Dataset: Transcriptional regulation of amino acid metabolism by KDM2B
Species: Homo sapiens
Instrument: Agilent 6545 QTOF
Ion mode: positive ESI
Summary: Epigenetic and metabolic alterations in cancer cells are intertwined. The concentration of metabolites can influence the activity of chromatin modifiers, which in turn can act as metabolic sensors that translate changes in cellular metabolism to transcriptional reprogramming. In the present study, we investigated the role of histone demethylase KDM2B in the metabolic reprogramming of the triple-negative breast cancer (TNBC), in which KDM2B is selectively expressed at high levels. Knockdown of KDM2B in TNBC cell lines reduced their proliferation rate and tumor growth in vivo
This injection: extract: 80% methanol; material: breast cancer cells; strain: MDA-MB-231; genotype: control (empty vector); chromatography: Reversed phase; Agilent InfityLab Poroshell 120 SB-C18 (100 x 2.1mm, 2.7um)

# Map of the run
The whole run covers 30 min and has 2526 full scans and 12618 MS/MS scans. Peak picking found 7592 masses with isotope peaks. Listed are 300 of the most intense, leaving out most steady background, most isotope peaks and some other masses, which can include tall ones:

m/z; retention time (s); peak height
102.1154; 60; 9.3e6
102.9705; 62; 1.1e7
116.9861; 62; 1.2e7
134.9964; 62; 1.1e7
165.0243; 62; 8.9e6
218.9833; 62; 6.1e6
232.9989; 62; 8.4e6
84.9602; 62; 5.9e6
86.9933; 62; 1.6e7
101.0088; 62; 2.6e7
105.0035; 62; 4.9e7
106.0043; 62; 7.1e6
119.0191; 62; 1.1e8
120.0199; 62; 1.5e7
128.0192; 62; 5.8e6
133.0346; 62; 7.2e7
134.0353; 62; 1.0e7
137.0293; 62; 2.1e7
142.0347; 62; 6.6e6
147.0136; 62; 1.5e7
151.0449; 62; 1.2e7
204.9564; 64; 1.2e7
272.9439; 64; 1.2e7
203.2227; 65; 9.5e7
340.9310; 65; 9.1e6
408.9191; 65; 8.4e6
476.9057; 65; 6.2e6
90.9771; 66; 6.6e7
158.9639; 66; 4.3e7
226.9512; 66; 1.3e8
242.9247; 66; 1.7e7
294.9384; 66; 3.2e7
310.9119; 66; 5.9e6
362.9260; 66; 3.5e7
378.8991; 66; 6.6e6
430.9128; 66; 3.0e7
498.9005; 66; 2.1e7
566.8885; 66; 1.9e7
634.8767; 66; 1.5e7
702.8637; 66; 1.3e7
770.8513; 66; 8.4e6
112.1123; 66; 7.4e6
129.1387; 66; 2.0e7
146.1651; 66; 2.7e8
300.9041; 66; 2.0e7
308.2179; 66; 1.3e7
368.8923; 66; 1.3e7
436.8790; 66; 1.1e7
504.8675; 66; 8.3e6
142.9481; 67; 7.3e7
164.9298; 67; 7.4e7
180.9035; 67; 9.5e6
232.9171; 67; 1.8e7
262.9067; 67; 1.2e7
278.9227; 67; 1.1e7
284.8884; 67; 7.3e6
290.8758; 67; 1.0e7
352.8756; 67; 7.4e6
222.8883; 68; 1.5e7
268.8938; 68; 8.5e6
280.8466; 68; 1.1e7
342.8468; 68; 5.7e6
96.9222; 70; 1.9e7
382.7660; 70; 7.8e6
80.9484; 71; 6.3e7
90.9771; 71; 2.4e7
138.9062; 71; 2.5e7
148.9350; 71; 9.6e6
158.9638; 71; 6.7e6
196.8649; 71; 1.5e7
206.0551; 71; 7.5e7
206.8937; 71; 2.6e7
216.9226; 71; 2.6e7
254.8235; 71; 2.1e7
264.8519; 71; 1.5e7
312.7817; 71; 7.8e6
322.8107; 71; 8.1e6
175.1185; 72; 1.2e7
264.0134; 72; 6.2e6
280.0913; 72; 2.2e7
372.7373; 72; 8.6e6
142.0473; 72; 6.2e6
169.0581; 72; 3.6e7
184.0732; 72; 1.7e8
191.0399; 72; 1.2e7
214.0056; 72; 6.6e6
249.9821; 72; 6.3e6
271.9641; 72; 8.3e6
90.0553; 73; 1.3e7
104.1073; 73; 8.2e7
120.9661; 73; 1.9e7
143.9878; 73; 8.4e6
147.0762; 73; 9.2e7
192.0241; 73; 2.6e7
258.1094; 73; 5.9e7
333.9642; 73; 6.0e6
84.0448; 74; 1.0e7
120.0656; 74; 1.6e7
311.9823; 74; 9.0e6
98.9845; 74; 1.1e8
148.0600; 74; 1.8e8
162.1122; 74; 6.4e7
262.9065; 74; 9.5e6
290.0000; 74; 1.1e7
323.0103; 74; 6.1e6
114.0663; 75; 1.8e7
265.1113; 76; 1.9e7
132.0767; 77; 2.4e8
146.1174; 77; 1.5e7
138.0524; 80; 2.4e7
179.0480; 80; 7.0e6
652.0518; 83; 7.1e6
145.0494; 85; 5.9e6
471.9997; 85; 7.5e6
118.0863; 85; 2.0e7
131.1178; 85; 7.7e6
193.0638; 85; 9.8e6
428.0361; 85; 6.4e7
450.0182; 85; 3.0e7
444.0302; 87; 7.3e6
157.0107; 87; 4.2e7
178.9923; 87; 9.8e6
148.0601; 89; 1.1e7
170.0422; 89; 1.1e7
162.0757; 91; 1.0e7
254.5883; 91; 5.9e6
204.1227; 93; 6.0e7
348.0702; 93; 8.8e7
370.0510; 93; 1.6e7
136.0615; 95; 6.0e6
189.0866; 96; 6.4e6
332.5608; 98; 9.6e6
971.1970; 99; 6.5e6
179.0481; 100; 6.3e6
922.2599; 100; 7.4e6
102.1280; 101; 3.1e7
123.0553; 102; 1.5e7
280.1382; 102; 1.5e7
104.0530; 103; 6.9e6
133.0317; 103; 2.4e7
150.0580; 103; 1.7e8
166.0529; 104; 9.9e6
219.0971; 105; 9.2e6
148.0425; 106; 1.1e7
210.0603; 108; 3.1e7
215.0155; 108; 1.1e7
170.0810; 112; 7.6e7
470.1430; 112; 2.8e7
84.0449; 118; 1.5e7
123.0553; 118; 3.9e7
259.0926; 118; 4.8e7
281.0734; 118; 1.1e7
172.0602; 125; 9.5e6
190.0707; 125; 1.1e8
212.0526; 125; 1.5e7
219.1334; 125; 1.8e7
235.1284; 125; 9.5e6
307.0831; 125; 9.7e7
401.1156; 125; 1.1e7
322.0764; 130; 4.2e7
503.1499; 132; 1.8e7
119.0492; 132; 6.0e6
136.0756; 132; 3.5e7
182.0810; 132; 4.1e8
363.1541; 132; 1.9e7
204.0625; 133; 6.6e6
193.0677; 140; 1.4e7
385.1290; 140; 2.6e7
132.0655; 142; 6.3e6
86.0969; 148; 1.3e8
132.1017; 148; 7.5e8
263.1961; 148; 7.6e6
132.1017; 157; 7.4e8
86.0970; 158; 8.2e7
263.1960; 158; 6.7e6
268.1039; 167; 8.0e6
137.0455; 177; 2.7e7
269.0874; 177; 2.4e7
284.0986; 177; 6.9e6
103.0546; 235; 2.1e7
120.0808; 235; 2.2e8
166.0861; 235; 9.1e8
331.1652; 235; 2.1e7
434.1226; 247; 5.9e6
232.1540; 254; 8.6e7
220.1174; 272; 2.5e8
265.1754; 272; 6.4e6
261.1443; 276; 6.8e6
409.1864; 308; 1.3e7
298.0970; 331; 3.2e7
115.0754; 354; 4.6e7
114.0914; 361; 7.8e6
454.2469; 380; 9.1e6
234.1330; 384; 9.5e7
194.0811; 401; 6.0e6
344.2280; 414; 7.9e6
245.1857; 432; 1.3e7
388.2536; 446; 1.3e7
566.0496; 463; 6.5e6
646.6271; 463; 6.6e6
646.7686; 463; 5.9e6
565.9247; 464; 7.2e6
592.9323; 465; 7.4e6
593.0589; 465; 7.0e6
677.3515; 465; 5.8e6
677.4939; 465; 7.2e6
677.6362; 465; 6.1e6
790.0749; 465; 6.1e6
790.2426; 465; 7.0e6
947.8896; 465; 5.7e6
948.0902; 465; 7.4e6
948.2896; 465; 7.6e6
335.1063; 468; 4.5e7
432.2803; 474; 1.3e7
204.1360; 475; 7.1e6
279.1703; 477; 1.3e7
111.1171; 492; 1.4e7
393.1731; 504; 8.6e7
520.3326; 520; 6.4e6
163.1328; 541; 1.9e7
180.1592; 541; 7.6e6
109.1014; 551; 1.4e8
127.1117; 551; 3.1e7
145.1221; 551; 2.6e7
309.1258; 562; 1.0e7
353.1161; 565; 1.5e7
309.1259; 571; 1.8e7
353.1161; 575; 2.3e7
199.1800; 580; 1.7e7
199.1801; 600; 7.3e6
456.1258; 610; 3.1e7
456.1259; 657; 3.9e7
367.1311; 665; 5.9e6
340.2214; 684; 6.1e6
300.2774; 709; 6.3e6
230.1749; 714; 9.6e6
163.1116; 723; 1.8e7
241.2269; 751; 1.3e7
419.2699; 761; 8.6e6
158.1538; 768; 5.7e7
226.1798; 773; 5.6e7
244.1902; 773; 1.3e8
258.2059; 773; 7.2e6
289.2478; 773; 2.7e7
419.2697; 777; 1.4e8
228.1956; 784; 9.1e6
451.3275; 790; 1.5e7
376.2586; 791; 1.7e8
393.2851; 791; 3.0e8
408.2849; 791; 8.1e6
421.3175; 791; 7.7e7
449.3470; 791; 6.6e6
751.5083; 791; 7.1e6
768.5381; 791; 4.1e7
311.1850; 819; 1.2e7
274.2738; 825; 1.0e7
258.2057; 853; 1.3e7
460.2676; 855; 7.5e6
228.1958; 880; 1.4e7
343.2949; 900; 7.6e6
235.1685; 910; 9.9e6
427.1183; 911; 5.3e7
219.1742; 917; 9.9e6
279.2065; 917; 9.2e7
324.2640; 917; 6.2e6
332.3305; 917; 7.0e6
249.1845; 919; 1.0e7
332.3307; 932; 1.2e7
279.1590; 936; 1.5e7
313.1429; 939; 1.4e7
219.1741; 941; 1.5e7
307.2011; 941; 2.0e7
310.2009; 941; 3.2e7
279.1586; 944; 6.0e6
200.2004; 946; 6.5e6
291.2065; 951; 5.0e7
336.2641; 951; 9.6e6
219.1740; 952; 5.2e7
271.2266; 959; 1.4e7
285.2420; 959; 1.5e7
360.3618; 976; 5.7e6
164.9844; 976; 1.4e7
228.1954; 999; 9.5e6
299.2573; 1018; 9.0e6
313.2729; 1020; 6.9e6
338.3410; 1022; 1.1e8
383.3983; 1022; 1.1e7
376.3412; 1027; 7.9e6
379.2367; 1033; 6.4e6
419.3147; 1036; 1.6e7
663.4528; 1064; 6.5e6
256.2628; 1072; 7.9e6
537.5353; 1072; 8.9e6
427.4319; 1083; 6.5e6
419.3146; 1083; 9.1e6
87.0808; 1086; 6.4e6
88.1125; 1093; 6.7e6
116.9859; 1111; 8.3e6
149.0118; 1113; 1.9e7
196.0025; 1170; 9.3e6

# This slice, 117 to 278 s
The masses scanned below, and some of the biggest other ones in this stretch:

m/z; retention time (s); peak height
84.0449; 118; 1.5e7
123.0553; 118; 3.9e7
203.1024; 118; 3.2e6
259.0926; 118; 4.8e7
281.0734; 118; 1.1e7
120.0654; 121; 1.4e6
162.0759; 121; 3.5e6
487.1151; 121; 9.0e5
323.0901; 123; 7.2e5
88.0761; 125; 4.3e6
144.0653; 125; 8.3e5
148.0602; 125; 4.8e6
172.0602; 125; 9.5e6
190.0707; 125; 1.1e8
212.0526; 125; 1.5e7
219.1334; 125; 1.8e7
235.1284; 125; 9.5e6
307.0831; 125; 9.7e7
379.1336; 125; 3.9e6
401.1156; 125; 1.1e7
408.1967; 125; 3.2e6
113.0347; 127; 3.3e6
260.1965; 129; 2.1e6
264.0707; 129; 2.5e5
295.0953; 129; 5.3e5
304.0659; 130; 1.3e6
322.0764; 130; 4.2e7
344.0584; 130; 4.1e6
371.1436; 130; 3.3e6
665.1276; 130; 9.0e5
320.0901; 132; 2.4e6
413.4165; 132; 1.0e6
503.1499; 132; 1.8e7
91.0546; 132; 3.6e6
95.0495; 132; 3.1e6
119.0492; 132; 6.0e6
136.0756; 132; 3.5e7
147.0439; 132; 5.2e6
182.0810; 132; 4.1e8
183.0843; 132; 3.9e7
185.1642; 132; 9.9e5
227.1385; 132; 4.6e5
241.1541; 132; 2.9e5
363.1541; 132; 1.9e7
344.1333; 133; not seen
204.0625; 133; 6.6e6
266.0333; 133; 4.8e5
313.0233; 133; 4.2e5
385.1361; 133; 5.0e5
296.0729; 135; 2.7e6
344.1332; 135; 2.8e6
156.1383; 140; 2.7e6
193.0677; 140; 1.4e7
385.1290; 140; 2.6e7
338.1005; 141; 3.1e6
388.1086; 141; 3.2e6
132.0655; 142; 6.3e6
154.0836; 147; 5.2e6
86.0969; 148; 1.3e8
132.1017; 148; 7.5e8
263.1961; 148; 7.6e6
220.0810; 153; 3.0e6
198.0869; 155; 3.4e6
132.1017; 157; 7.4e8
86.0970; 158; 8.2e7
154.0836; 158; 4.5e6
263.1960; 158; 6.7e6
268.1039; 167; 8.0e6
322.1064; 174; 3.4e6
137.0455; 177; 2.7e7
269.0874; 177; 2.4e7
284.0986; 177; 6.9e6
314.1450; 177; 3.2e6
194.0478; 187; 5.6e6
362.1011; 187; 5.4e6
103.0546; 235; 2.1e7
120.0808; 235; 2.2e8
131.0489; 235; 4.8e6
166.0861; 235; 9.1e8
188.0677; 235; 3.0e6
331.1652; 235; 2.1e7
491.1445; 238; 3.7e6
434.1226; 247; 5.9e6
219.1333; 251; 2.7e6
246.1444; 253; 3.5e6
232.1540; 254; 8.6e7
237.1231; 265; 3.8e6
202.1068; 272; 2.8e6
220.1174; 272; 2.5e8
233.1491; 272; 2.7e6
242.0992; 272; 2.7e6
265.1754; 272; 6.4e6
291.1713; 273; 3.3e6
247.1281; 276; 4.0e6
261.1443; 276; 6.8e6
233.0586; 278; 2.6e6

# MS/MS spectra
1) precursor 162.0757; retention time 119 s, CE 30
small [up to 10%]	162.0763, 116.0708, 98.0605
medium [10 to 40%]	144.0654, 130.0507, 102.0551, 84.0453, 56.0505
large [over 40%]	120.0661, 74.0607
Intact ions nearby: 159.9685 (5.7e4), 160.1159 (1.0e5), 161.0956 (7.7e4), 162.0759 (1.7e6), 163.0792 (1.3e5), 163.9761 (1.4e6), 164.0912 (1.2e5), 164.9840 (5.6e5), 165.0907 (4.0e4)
C6H12NO4+; most likely C6H11NO4 as [M+H]+. No structure assigned. Likely class: Carboxylic acids and derivatives.
Ranked candidates for C6H11NO4 [M+H]+:
- N-acetyl-threonine, CC(=O)NC(C(=O)O)C(C)O (0.35)
- something else (0.65)
Peaks:
- 56.0505: C3H6N+
- 74.0607: C3H8NO+ (C3H4O3 lost)
- 84.0453: C4H6NO+ (C2H6O3 lost)
- 98.0605: C5H8NO+ (CH2O2 + H2O lost)
- 102.0551: C4H8NO2+ (C2H4O2 lost)
- 116.0708: C5H10NO2+ (CH2O2 lost)
- 120.0661: C4H10NO3+ (C2H2O lost)
- 130.0507: C5H8NO3+ (CH4O lost)
- 144.0654: C6H10NO3+ (H2O lost)
- 162.0763: precursor

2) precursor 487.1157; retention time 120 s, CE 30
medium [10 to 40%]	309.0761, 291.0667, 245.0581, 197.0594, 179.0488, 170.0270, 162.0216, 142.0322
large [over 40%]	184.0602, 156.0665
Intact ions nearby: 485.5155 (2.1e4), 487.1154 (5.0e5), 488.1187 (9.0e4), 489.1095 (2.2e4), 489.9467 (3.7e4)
C15H27N4O10S2+; most likely C15H26N4O10S2 as [M+H]+. No structure assigned.
Ranked candidates for C15H26N4O10S2 [M+H]+:
- CC(NC(CCC(=O)NC(CS)C(=O)NCC(=O)O)C(=O)O)C(=O)NCCS(=O)(=O)O (in silico) (0.19)
- something else (0.81)
Peaks:
- 142.0322: C6H8NOS+
- 156.0665: C7H10NO3+
- 170.0270: C7H8NO2S+
- 184.0602: C8H10NO4+
- 197.0594: C5H13N2O4S+
- 309.0761: C10H17N2O7S+

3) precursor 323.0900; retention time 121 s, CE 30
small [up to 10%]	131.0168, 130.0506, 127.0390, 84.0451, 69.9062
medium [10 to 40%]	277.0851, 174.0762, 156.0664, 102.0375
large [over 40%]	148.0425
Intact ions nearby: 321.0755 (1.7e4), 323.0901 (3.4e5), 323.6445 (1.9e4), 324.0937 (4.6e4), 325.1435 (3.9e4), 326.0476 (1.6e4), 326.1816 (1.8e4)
Tentative composition C11H19N2O7S+. Likely class: Carboxylic acids and derivatives.
Peaks:
- 84.0451: C4H6NO+
- 102.0375: C4H8NS+
- 127.0390: C6H7O3+
- 130.0506: C5H8NO3+
- 131.0168: C5H7O2S+
- 148.0425: C5H10NO2S+
- 156.0664: C7H10NO3+
- 174.0762: C7H12NO4+

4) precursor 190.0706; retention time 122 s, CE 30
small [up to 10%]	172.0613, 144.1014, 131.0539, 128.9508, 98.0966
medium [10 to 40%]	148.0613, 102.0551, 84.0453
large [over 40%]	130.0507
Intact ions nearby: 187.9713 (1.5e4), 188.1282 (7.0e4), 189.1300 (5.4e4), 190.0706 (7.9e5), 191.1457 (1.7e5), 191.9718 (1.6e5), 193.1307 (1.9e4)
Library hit: N-acetyl-dl-glutamic acid; C7H11NO5; [M+H]+; CC(=O)NC(CCC(=O)O)C(=O)O.
Peaks:
- 84.0453: C4H6NO+
- 102.0551: C4H8NO2+ (C3H4O3 lost)
- 130.0507: C5H8NO3+ (C2H4O2 lost)
- 148.0613: C5H10NO4+ (C2H2O lost)
- 172.0613: C7H10NO4+ (H2O lost)

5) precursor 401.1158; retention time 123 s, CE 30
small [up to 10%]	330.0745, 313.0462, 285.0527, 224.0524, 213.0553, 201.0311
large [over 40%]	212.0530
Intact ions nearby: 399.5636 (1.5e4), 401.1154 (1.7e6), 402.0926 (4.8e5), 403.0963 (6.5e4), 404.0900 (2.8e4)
Elutes with scan 4, and the two masses fit one molecule, C7H11NO5, as [M+H]+ there and [2M+Na]+ here. [2M+Na]+ of C7H11NO5; a weak lead is N-acetyl-dl-glutamic acid, CC(=O)NC(CCC(=O)O)C(=O)O or something close to it. Likely class: Carboxylic acids and derivatives. Another ion of the same compound would help confirm this.
Peaks:
- 212.0530: C7H11NNaO5+

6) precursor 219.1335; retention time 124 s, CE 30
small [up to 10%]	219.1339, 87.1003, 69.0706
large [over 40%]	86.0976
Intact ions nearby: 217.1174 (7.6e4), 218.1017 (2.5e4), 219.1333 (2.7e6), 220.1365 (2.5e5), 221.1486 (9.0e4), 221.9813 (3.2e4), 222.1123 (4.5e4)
C9H19N2O4+; most likely C9H18N2O4 as [M+H]+. No structure assigned. Likely class: Carboxylic acids and derivatives. A better scan would help confirm this.
Peaks:
- 86.0976: C5H12N+
- 219.1339: precursor

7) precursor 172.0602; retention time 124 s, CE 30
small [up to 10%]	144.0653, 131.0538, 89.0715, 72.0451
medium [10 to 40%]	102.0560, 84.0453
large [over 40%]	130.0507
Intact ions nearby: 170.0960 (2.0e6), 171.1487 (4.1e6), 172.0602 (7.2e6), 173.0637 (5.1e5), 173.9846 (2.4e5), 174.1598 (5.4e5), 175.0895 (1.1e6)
Comes out with scan 4, and together they fit one molecule, C7H11NO5, as [M+H]+ there and [M+H-H2O]+ here. That would make the ion C7H10NO4+.
Peaks:
- 84.0453: C4H6NO+ (C3H4O3 lost)
- 102.0560: C4H8NO2+ (C3H2O2 lost)
- 130.0507: C5H8NO3+ (C2H2O lost)

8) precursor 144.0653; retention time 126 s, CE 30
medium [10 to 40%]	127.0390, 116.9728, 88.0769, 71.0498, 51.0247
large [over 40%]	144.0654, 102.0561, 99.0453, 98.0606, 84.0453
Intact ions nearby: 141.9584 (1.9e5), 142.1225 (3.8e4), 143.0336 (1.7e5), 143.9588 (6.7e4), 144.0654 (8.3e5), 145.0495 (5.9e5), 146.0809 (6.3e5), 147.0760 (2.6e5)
The ion is C6H10NO3+.
Peaks:
- 71.0498: C4H7O+ (C2H3NO2 lost)
- 84.0453: C4H6NO+ (C2H4O2 lost)
- 88.0769: C4H10NO+ (C2O2 lost)
- 98.0606: C5H8NO+ (CH2O2 lost)
- 99.0453: C5H7O2+ (CH3NO lost)
- 102.0561: C4H8NO2+ (C2H2O lost)
- 127.0390: C6H7O3+ (NH3 lost)
- 144.0654: precursor

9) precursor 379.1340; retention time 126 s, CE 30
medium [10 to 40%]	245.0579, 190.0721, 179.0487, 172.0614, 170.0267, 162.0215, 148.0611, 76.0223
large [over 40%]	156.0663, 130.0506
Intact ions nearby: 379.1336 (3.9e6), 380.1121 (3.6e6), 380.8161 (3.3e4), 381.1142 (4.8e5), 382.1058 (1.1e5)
Comes out with scan 4, and together they fit one molecule, C7H11NO5, as [M+H]+ there and [2M+H]+ here. The ion is then C14H23N2O10+.
Peaks:
- 130.0506: C5H8NO3+
- 148.0611: C5H10NO4+
- 156.0663: C7H10NO3+
- 172.0614: C7H10NO4+
- 190.0721: C7H12NO5+

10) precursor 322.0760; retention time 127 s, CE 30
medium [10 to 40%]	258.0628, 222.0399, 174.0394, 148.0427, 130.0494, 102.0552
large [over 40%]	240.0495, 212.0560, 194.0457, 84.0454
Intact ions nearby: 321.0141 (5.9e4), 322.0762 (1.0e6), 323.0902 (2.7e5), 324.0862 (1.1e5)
C11H16NO10+; most likely C11H15NO10 as [M+H]+. No structure assigned. Likely class: Carboxylic acids and derivatives.
Peaks:
- 84.0454: C4H6NO+
- 102.0552: C4H8NO2+
- 130.0494: C5H8NO3+
- 174.0394: C6H8NO5+
- 194.0457: C9H8NO4+
- 212.0560: C9H10NO5+
- 222.0399: C10H8NO5+

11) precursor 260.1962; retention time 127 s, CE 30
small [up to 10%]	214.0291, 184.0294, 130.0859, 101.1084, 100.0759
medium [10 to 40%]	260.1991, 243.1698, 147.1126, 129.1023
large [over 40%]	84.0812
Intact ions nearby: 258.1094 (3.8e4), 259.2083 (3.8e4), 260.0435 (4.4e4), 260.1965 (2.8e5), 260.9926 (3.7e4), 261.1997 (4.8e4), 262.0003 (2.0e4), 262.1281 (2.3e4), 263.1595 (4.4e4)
Level 2: H-Lys-Leu-OH | C12H25N3O3 | [M+H]+ | CC(C)CC(NC(=O)C(N)CCCCN)C(=O)O Could also be Lysyl-Isoleucine (CCC(C)C(NC(=O)C(N)CCCCN)C(=O)O).
Peaks:
- 84.0812: C5H10N+
- 101.1084: C5H13N2+
- 129.1023: C6H13N2O+
- 130.0859: C6H12NO2+
- 147.1126: C6H15N2O2+
- 260.1991: precursor

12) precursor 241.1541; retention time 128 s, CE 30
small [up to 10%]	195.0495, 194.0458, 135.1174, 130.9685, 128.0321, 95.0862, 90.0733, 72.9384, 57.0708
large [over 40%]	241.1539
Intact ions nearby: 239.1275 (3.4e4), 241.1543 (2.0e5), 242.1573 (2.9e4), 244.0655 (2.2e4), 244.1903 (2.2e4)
Low-mass fragments fit 135.1174 C10H15+, 95.0862 C7H11+.

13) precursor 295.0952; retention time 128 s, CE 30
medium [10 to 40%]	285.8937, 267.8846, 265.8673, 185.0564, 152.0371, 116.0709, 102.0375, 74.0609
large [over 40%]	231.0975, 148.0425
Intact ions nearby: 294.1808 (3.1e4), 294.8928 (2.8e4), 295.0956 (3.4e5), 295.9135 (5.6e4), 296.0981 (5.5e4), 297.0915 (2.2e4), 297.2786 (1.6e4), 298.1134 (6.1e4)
C10H19N2O6S+; most likely C10H18N2O6S as [M+H]+. No structure assigned.
Peaks:
- 74.0609: C3H8NO+
- 102.0375: C4H8NS+
- 116.0709: C5H10NO2+
- 148.0425: C5H10NO2S+
- 185.0564: C7H9N2O4+
- 231.0975: C9H15N2O5+ (CH4OS lost)

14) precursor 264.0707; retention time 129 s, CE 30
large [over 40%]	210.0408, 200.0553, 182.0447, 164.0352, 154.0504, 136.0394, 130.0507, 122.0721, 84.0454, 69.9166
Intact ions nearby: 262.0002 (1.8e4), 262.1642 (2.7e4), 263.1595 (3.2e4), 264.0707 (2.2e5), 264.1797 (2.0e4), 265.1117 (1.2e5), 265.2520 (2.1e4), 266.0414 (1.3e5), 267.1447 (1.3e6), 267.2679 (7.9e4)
C9H14NO8+; most likely C9H13NO8 as [M+H]+. No structure assigned.
Peaks:
- 84.0454: C4H6NO+
- 122.0721: C8H10O+•
- 130.0507: C5H8NO3+
- 136.0394: C7H6NO2+
- 154.0504: C7H8NO3+
- 164.0352: C8H6NO3+
- 182.0447: C8H8NO4+
- 200.0553: C8H10NO5+ (CH2O2 + H2O lost)
- 210.0408: C9H8NO5+ (3 H2O lost)

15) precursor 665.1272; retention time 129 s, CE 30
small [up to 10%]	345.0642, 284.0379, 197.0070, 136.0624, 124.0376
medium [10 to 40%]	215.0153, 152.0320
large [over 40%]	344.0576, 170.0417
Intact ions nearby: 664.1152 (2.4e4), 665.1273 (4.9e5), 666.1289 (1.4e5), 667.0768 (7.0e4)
Appears at about the same time as scan 10, and together they fit one molecule, C11H15NO10, as [M+H]+ there and [2M+Na]+ here. So this ion is probably C22H30N2NaO20+.
Peaks:
- 152.0320: C5H7NNaO3+
- 215.0153: C3H7N2O9+

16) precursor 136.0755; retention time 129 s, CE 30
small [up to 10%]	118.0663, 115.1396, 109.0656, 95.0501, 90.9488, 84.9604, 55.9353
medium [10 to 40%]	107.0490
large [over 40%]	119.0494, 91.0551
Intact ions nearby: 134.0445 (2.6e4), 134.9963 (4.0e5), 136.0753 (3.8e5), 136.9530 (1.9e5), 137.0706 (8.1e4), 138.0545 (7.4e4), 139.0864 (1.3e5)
The ion is C8H10NO+. Possibly formed in the source.
Peaks:
- 91.0551: C7H7+ (CH3NO lost)
- 95.0501: C6H7O+ (C2H3N lost)
- 107.0490: C7H7O+ (CH3N lost)
- 109.0656: C7H9O+ (HCN lost)
- 118.0663: C8H8N+ (H2O lost)
- 119.0494: C8H7O+ (NH3 lost)

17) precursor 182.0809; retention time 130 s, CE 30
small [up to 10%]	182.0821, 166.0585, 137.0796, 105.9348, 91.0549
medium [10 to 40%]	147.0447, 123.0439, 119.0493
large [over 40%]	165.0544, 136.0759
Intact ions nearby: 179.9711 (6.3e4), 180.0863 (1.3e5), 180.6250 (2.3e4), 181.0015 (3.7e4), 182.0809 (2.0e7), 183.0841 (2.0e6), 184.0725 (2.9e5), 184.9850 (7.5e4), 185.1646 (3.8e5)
[M+H]+, C9H11NO3, NC(Cc1ccc(O)cc1)C(=O)O, Tyrosine [level 2].
Peaks:
- 91.0549: C7H7+ (C2H5NO3 lost)
- 119.0493: C8H7O+ (CH5NO2 lost)
- 123.0439: C7H7O2+ (C2H5NO lost)
- 136.0759: C8H10NO+ (CH2O2 lost)
- 147.0447: C9H7O2+ (H2O + NH3 lost)
- 165.0544: C9H9O3+ (NH3 lost)
- 182.0821: precursor

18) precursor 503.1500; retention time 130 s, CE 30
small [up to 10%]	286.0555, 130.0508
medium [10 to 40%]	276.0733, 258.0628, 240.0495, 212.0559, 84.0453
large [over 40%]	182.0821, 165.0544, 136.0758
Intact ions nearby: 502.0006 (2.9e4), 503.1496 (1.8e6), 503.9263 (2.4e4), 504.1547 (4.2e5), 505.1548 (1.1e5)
Tentative composition C20H27N2O13+.
Ranked candidates for C20H26N2O13 [M+H]+:
- O=C(O)CCC(NC(=O)C(O)C(O)C(O)C(O)C(=O)O)C(=O)NC(Cc1ccc(O)cc1)C(=O)O (in silico) (0.13)
- something else (0.87)
Peaks:
- 84.0453: C4H6NO+
- 130.0508: C5H8NO3+
- 136.0758: C8H10NO+
- 165.0544: C9H9O3+
- 182.0821: C9H12NO3+
- 212.0559: C9H10NO5+
- 276.0733: C10H14NO8+

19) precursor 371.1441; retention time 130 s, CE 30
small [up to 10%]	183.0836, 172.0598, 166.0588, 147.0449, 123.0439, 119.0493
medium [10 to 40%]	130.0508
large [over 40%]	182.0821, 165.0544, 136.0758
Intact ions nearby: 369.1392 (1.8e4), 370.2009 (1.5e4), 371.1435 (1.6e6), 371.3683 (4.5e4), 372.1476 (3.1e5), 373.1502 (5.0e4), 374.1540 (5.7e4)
Low-mass fragments fit 136.0758 C8H10NO+, 130.0508 C5H8NO3+. Possible markers: 136.0758 (tyrosine immonium).

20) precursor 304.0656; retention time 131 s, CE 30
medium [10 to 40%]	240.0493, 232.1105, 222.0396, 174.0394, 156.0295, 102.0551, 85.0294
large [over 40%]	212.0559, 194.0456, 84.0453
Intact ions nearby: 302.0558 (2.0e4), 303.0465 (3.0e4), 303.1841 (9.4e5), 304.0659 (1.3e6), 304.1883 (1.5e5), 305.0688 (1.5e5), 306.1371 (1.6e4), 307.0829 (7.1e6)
Appears at about the same time as scan 10, and the two masses fit one molecule, C11H15NO10, as [M+H]+ there and [M+H-H2O]+ here. That would make the ion C11H14NO9+.
Ranked candidates:
- O=C(O)CCC(C(=O)O)N1C(=O)CC(O)(CC(=O)O)C1=O as [M+H]+ (0.18)
- O=C(O)CCC(NC(=O)CC(O)(CC(=O)O)C(=O)O)C(=O)O as [M+H-H2O]+ (0.07)
- something else (0.75)
Peaks:
- 84.0453: C4H6NO+
- 85.0294: C4H5O2+
- 102.0551: C4H8NO2+
- 156.0295: C6H6NO4+
- 174.0394: C6H8NO5+
- 194.0456: C9H8NO4+
- 212.0559: C9H10NO5+ (C2H4O4 lost)
- 222.0396: C10H8NO5+

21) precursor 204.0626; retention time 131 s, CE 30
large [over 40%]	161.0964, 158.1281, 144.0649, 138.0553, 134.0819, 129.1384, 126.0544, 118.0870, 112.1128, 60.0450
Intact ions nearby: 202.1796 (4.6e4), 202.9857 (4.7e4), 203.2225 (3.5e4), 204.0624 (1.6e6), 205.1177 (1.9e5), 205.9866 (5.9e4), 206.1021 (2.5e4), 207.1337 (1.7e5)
Comes out with scan 17, and the two masses fit one molecule, C9H11NO3, as [M+H]+ there and [M+Na]+ here. The ion is then C9H11NNaO3+.

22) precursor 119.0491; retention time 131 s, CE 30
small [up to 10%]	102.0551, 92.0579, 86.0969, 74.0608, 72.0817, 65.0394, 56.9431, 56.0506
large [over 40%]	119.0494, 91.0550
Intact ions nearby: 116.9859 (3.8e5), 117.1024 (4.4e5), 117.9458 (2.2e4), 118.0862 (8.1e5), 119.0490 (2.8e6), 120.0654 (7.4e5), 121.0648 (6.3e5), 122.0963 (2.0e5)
Appears at about the same time as scan 17, which has this ion among its fragments, so it may be a piece formed before the scan. From this scan alone: Tentative composition C8H7O+.
Peaks:
- 91.0550: C7H7+ (CO lost)
- 119.0494: precursor

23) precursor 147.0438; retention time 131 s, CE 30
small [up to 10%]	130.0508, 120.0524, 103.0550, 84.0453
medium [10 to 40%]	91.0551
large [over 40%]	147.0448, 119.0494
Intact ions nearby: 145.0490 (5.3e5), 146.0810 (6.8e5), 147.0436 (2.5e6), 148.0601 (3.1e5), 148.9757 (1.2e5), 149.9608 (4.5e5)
The ion is C9H7O2+. Possibly formed in the source.
Peaks:
- 91.0551: C7H7+ (C2O2 lost)
- 103.0550: C8H7+ (CO2 lost)
- 119.0494: C8H7O+ (CO lost)
- 147.0448: precursor

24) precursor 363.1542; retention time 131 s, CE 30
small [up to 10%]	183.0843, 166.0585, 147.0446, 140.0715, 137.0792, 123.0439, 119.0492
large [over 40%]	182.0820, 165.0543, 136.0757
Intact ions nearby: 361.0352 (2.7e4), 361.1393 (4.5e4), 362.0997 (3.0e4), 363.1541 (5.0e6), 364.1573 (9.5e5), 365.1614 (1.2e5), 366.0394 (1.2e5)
Comes out with scan 17, and the two masses fit one molecule, C9H11NO3, as [M+H]+ there and [2M+H]+ here. So this ion is probably C18H23N2O6+.
Peaks:
- 123.0439: C7H7O2+
- 136.0757: C8H10NO+
- 147.0446: C9H7O2+
- 165.0543: C9H9O3+
- 182.0820: C9H12NO3+

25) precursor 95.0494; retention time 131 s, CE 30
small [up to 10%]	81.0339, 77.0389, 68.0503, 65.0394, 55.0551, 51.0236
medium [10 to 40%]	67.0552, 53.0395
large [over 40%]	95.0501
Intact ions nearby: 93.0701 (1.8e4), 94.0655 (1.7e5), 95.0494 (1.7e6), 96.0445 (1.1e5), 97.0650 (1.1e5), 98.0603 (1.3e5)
[M+H]+ of C6H6O; best candidate, uncertain: Phenol, Oc1ccccc1.
Ranked candidates for C6H6O [M+H]+:
- Phenol, Oc1ccccc1 (0.66)
- bicyclo[2.2.0]hex-5-en-2-one, O=C1CC2C=CC12 (0.05)
- tricyclo[3.1.0.02,6]hexan-3-one, O=C1CC2C3C1C23 (0.04)
- something else (0.25)
Peaks:
- 51.0236: C4H3+ (C2H4O lost)
- 53.0395: C4H5+ (C2H2O lost)
- 65.0394: C5H5+ (CH2O lost)
- 67.0552: C5H7+ (CO lost)
- 77.0389: C6H5+ (H2O lost)
- 81.0339: C5H5O+ (CH2 lost)
- 95.0501: precursor

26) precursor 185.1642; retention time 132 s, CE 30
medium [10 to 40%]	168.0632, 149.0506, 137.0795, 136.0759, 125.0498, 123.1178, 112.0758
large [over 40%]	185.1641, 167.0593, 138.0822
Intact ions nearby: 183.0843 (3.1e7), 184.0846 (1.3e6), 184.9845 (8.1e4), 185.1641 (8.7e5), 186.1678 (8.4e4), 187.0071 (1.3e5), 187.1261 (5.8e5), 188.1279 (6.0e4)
Tentative composition C10H21N2O+. A better scan would help confirm this. Much of the strong signal is not assigned to this ion.

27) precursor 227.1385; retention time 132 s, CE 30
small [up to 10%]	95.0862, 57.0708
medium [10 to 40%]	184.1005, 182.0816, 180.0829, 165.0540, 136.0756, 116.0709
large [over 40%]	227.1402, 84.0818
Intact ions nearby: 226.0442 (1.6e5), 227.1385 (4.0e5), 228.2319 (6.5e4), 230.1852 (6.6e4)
C11H19N2O3+; most likely C11H18N2O3 as [M+H]+. No structure assigned.
Peaks:
- 57.0708: C4H9+
- 84.0818: C5H10N+
- 95.0862: C7H11+
- 116.0709: C5H10NO2+
- 136.0756: C8H10NO+ (C3H9NO2 lost)
- 182.0816: C9H12NO3+ (C2H7N lost)
- 227.1402: precursor

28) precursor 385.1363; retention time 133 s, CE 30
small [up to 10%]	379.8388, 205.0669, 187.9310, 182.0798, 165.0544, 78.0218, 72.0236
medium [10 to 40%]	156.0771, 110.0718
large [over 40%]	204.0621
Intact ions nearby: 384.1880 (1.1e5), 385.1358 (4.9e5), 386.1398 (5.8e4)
Elutes with scan 17, and the two masses fit one molecule, C9H11NO3, as [M+H]+ there and [2M+Na]+ here. So this ion is probably C18H22N2NaO6+.
Peaks:
- 165.0544: C9H9O3+
- 182.0798: C7H13NNaO3+

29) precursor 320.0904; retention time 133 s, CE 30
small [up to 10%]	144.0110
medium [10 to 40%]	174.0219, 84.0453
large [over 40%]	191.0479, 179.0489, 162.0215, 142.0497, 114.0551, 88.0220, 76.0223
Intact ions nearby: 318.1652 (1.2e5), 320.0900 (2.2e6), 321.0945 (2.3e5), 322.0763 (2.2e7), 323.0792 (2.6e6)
C11H18N3O6S+; most likely C11H17N3O6S as [M+H]+. No structure assigned.
Ranked candidates for C11H17N3O6S [M+H]+:
- NC(CSCN1C(=O)CCC1C(=O)O)C(=O)NCC(=O)O (0.19)
- something else (0.81)
Peaks:
- 76.0223: C2H6NS+
- 84.0453: C4H6NO+
- 88.0220: C3H6NS+
- 114.0551: C5H8NO2+
- 142.0497: C6H8NO3+
- 144.0110: C5H6NO2S+
- 174.0219: C6H8NO3S+
- 179.0489: C5H11N2O3S+

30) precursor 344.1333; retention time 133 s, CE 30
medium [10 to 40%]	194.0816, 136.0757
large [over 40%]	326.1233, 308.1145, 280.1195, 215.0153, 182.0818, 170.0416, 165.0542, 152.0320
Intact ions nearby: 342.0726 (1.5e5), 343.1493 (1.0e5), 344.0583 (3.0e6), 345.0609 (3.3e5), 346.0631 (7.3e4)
C15H22NO8+; most likely C15H21NO8 as [M+H]+. No structure assigned. Likely class: Carboxylic acids and derivatives.
Ranked candidates for C15H21NO8 [M+H]+:
- N-(1-deoxy-fructopyranos-1-yl)-tyrosine betaine, O=C(O)C(Cc1ccc(O)cc1)NCC1(O)OCC(O)C(O)C1O (0.15)
- N-Fructosyl tyrosine, O=C(O)C(Cc1ccc(O)cc1)NCC1(O)OC(CO)C(O)C1O (0.11)
- O=C(O)C(Cc1ccc(O)cc1)NCC(=O)C(O)C(O)C(O)CO (0.03)
- something else (0.71)
Peaks:
- 136.0757: C8H10NO+
- 165.0542: C9H9O3+
- 182.0818: C9H12NO3+
- 194.0816: C10H12NO3+
- 280.1195: C14H18NO5+ (CH2O2 + H2O lost)
- 308.1145: C15H18NO6+ (2 H2O lost)

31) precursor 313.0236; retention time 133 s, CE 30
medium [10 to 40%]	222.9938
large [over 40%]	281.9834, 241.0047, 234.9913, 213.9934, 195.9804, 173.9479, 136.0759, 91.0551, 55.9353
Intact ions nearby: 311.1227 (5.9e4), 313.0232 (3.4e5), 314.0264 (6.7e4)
Probably not a sample metabolite as such: iron adduct ion, FeC12H14N2O3Na+.

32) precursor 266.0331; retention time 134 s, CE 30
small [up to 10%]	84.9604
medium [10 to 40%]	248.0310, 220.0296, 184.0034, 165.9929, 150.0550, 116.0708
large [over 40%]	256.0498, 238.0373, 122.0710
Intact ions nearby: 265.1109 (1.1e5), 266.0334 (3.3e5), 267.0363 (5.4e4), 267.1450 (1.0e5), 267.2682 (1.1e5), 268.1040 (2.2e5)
Probably not a sample metabolite as such: calcium adduct ion, CaC10H12NO5+. A better scan would help confirm this.

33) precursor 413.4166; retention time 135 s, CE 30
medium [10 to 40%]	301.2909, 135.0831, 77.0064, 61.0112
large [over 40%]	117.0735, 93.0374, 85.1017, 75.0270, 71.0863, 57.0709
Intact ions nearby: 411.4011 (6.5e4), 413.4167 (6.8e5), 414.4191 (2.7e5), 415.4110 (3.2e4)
Low-mass fragments fit 85.1017 C6H13+, 71.0863 C5H11+.

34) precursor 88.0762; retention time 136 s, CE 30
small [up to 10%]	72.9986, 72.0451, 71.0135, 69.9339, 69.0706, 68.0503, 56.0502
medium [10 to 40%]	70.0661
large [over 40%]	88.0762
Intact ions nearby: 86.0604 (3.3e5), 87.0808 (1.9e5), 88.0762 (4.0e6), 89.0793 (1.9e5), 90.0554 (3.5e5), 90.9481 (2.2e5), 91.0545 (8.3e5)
The ion is C4H10NO+.
Ranked candidates:
- Diethanolamine, OCCNCCO as [M+H-H2O]+ (0.28)
- 1,2-dimethylaziridin-2-ol, CN1CC1(C)O as [M+H]+ (0.05)
- 2-(1-Aziridinyl)ethanol, OCCN1CC1 as [M+H]+ (0.04)
- something else (0.63)
Peaks:
- 70.0661: C4H8N+ (H2O lost)
- 72.0451: C3H6NO+ (CH4 lost)
- 88.0762: precursor

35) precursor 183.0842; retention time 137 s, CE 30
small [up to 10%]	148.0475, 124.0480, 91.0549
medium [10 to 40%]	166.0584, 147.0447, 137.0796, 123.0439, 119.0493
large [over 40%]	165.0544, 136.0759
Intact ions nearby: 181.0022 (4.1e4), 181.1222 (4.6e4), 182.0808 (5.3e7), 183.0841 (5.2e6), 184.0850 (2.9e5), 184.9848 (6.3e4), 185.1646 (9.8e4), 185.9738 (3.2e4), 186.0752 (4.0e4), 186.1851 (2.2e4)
[M+H]+ of C9H11NO3, probably Tyrosine, NC(Cc1ccc(O)cc1)C(=O)O. The selected precursor is its M+1 isotope peak.

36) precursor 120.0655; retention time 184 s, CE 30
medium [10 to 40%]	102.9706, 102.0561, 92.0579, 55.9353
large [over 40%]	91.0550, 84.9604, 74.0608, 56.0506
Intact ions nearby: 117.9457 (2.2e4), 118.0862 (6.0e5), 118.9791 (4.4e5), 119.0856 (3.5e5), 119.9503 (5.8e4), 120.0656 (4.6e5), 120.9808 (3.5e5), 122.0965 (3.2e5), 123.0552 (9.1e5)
[M+H]+ of C4H9NO3, probably threonine, CC(O)C(N)C(=O)O.

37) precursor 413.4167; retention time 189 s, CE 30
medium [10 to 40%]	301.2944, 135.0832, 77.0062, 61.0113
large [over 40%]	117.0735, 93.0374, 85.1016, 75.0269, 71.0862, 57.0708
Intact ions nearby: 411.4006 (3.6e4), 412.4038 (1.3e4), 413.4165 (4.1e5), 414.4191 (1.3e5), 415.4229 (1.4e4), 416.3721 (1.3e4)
Low-mass fragments fit 85.1016 C6H13+, 71.0862 C5H11+.

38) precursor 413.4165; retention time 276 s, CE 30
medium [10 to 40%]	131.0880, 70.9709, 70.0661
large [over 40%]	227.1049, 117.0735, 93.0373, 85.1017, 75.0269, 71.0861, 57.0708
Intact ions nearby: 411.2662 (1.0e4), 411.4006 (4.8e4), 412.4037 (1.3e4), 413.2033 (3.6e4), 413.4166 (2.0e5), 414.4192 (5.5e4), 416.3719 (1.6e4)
Low-mass fragments fit 85.1017 C6H13+, 71.0861 C5H11+.

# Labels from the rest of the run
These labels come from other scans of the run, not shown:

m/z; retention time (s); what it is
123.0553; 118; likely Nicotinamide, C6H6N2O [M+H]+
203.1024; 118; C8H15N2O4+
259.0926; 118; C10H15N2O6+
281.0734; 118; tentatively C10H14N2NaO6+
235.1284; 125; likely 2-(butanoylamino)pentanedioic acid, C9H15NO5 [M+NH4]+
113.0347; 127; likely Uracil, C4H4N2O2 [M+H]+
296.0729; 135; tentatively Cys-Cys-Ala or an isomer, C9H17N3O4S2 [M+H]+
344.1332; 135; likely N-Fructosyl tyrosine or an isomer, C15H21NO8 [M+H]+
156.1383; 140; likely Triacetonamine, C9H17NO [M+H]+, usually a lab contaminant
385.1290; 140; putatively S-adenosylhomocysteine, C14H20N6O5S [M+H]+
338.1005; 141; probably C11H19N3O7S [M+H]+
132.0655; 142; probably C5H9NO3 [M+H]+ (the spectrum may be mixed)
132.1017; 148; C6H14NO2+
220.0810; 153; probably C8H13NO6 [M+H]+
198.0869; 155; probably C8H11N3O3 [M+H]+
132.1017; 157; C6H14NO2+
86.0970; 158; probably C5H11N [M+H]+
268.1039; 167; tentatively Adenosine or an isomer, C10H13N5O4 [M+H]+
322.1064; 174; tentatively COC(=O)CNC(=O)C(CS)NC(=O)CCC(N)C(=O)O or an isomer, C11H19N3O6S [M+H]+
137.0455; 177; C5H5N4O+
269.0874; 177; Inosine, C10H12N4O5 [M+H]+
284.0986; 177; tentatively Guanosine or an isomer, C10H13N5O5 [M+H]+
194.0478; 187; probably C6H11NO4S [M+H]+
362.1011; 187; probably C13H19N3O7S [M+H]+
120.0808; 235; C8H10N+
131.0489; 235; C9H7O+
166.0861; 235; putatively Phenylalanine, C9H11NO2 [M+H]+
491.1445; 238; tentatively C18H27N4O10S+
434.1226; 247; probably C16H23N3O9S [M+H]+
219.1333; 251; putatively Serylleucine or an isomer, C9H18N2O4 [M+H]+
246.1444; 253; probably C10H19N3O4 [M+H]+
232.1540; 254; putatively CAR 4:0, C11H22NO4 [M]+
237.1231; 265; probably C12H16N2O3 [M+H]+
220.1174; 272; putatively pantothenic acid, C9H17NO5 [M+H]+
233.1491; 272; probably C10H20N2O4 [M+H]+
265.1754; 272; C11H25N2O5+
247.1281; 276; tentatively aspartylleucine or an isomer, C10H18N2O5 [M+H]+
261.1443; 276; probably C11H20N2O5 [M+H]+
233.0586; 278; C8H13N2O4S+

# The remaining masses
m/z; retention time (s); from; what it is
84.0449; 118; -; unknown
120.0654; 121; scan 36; likely threonine, C4H9NO3 [M+H]+
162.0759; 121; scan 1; probably C6H11NO4 [M+H]+
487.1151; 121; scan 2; probably C15H26N4O10S2 [M+H]+
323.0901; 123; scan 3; tentatively C11H19N2O7S+
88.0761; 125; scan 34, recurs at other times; C4H10NO+ (perhaps background, or a peak's tail)
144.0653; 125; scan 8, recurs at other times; C6H10NO3+ (perhaps background, or a peak's tail)
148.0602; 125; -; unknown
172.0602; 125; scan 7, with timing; probably [M+H-H2O]+ of the molecule that gives 190.0707 (putatively N-acetyl-dl-glutamic acid)
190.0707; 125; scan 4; putatively N-acetyl-dl-glutamic acid, C7H11NO5 [M+H]+
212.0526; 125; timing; probably [M+Na]+ of the molecule that gives 190.0707 (putatively N-acetyl-dl-glutamic acid)
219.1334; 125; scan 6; probably C9H18N2O4 [M+H]+
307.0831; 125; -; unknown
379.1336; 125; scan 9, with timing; probably [2M+H]+ of the molecule that gives 190.0707 (putatively N-acetyl-dl-glutamic acid)
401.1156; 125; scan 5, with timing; probably [2M+Na]+ of the molecule that gives 190.0707 (putatively N-acetyl-dl-glutamic acid)
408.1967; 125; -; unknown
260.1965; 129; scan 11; putatively H-Lys-Leu-OH or an isomer, C12H25N3O3 [M+H]+
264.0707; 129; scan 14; probably C9H13NO8 [M+H]+
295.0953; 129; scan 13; probably C10H18N2O6S [M+H]+
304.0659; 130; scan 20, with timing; probably [M+H-H2O]+ of the molecule that gives 322.0764 (C11H15NO10)
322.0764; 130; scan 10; probably C11H15NO10 [M+H]+
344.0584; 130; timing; probably [M+Na]+ of the molecule that gives 322.0764 (C11H15NO10)
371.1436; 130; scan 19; unknown
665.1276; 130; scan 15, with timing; probably [2M+Na]+ of the molecule that gives 322.0764 (C11H15NO10)
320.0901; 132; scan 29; probably C11H17N3O6S [M+H]+
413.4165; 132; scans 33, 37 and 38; unknown
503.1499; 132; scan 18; tentatively C20H27N2O13+
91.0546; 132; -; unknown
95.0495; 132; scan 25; tentatively Phenol, C6H6O [M+H]+
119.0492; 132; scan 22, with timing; C8H7O+, probably an in-source fragment of the molecule that gives 182.0810 (putatively Tyrosine)
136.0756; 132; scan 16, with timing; C8H10NO+, probably an in-source fragment of the molecule that gives 182.0810 (putatively Tyrosine)
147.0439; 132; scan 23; C9H7O2+
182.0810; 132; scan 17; putatively Tyrosine, C9H11NO3 [M+H]+
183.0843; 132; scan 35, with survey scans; probably an isotope peak of 182.0810
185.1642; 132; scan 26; tentatively C10H21N2O+ (the spectrum may be mixed)
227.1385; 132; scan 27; probably C11H18N2O3 [M+H]+
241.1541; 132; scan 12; unknown
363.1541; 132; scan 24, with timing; probably [2M+H]+ of the molecule that gives 182.0810 (putatively Tyrosine)
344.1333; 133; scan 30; probably C15H21NO8 [M+H]+ (not in the survey scan, so doubtful)
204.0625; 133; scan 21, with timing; probably [M+Na]+ of the molecule that gives 182.0810 (putatively Tyrosine)
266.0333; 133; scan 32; probably a calcium adduct ion
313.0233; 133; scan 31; probably an iron adduct ion
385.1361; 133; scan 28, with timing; probably [2M+Na]+ of the molecule that gives 182.0810 (putatively Tyrosine)
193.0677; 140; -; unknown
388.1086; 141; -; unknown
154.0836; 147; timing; probably [M+Na]+ of the molecule that gives 132.1017 (C6H13NO2)
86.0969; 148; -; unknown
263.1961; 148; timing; probably [2M+H]+ of the molecule that gives 132.1017 (C6H13NO2)
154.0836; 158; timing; probably [M+Na]+ of the molecule that gives 132.1017 (C6H13NO2)
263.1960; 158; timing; probably [2M+H]+ of the molecule that gives 132.1017 (C6H13NO2)
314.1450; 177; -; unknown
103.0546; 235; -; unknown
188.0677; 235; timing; probably [M+Na]+ of the molecule that gives 166.0861 (putatively Phenylalanine)
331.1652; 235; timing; probably [2M+H]+ of the molecule that gives 166.0861 (putatively Phenylalanine)
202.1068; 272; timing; probably [M+H-H2O]+ of the molecule that gives 220.1174 (putatively pantothenic acid)
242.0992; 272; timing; probably [M+Na]+ of the molecule that gives 220.1174 (putatively pantothenic acid)
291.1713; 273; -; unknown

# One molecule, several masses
- At 125 s, 5 masses probably come from one molecule, putatively N-acetyl-dl-glutamic acid (C7H11NO5): 190.0707 [M+H]+, 212.0526 [M+Na]+, 172.0602 [M+H-H2O]+, 379.1336 [2M+H]+ and 401.1156 [2M+Na]+.
- At 130 s, 4 masses probably come from one molecule, C11H15NO10: 322.0764 [M+H]+, 344.0584 [M+Na]+, 304.0659 [M+H-H2O]+ and 665.1276 [2M+Na]+.
- At 132 s, 6 masses probably come from one molecule, putatively Tyrosine (C9H11NO3): 182.0810 [M+H]+, 204.0625 [M+Na]+, 363.1541 [2M+H]+, 385.1361 [2M+Na]+, 119.0492 fragment and 136.0756 fragment.
- At 148 s, 3 masses probably come from one molecule, C6H13NO2: 132.1017 [M+H]+, 154.0836 [M+Na]+ and 263.1961 [2M+H]+.
- At 157 s, 3 masses probably come from one molecule, C6H13NO2: 132.1017 [M+H]+, 154.0836 [M+Na]+ and 263.1960 [2M+H]+.
- At 235 s, 3 masses probably come from one molecule, putatively Phenylalanine (C9H11NO2): 166.0861 [M+H]+, 188.0677 [M+Na]+ and 331.1652 [2M+H]+.
- At 272 s, 3 masses probably come from one molecule, putatively pantothenic acid (C9H17NO5): 220.1174 [M+H]+, 242.0992 [M+Na]+ and 202.1068 [M+H-H2O]+.